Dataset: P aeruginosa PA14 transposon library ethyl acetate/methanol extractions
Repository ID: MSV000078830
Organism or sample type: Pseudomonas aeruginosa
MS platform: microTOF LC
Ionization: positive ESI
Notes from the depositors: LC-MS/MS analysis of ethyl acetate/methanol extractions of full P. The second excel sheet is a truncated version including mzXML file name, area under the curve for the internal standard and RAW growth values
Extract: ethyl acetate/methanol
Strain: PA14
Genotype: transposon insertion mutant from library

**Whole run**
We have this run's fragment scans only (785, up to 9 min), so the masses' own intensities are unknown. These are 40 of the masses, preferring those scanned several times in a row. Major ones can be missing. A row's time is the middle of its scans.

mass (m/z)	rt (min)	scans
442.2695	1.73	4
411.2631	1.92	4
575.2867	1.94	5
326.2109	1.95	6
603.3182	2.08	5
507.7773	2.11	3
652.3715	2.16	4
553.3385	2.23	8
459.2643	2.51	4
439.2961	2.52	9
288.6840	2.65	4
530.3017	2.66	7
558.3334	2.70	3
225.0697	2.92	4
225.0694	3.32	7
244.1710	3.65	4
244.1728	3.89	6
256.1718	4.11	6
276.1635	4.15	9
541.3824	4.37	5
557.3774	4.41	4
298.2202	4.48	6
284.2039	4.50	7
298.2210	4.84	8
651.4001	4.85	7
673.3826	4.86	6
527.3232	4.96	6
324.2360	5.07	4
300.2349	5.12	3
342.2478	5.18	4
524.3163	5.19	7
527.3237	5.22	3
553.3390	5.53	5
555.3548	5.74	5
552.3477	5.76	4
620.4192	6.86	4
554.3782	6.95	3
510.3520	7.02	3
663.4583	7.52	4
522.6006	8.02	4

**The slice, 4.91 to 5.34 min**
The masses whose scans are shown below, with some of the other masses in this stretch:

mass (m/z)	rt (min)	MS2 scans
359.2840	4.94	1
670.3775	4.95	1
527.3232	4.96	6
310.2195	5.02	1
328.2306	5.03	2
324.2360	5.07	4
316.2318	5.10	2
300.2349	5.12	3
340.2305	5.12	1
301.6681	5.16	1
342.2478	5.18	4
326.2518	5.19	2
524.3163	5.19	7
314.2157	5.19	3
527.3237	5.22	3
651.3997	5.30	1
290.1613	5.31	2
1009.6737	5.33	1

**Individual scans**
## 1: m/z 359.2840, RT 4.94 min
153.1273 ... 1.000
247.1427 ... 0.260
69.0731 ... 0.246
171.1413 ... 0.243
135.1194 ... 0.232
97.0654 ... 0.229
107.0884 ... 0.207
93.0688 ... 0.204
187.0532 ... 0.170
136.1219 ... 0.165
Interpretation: Best ion formula, uncertain: C20H39O5+. This scan alone may not settle the call. Some main peaks are unassigned, so the spectrum may be mixed.

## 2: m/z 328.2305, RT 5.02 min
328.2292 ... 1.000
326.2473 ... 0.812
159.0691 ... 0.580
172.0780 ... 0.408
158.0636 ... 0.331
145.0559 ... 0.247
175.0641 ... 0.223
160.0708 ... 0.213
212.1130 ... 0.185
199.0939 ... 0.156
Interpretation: Best ion formula, uncertain: C21H30NO2+. This scan alone may not settle the call. Some main peaks are unassigned, so the spectrum may be mixed.

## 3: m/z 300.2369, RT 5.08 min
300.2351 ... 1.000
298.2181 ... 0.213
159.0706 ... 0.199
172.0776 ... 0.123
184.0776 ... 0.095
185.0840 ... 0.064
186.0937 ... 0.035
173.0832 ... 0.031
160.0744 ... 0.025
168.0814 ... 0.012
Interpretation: Ion formula C20H30NO+; adduct and structure open.

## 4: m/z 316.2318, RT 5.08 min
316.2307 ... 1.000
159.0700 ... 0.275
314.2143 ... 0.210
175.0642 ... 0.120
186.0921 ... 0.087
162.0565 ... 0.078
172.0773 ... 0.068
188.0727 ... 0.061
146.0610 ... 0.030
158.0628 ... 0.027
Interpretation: C20H30NO2+; most likely C20H29NO2 as [M+H]+. No structure assigned.

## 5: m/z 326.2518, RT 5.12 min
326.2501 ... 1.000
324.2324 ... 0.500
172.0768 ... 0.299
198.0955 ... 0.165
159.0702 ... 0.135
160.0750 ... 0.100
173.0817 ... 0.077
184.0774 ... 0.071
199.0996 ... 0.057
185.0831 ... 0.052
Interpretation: C22H32NO+; most likely C22H31NO as [M+H]+. No structure assigned.

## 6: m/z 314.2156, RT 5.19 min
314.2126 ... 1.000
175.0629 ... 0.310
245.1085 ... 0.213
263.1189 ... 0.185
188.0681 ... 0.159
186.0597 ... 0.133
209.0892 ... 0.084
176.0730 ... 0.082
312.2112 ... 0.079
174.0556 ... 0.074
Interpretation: Best ion formula, uncertain: C20H28NO2+. This scan alone may not settle the call.

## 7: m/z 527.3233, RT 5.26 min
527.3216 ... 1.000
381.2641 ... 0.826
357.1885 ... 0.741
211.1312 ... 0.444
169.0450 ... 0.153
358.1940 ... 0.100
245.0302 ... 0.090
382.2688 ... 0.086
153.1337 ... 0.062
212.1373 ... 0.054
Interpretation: [M+Na]+ of C26H48O9; probably Rha-C10-C10, CCCCCCCC(CC(=O)O)OC(=O)CC(CCCCCCC)OC1OC(C)C(O)C(O)C1O or a near isomer. Confidence 0.77. Class: Fatty Acyls.

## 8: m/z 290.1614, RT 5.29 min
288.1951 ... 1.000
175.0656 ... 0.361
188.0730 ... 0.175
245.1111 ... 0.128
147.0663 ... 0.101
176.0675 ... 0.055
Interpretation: Best ion formula, uncertain: C14H20N5O2+. Some main peaks are unassigned, so the spectrum may be mixed.

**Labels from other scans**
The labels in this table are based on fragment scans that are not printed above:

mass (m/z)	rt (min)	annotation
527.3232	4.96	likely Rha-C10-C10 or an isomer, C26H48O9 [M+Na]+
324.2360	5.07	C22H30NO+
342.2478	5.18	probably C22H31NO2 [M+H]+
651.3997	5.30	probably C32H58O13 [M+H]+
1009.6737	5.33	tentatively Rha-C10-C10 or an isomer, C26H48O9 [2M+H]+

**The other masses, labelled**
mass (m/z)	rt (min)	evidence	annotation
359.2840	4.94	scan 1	tentatively C20H39O5+ (the spectrum may be mixed)
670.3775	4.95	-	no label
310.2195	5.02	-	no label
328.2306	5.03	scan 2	tentatively C21H30NO2+ (the spectrum may be mixed)
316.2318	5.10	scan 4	probably C20H29NO2 [M+H]+
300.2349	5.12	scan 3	probably C20H30NO+
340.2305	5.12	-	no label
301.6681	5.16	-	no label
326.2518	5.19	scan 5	probably C22H31NO [M+H]+
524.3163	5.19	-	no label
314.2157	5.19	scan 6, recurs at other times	tentatively C20H28NO2+ (perhaps background, or a peak's tail)
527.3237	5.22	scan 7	likely Rha-C10-C10 or an isomer, C26H48O9 [M+Na]+
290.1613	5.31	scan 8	tentatively C14H20N5O2+ (the spectrum may be mixed)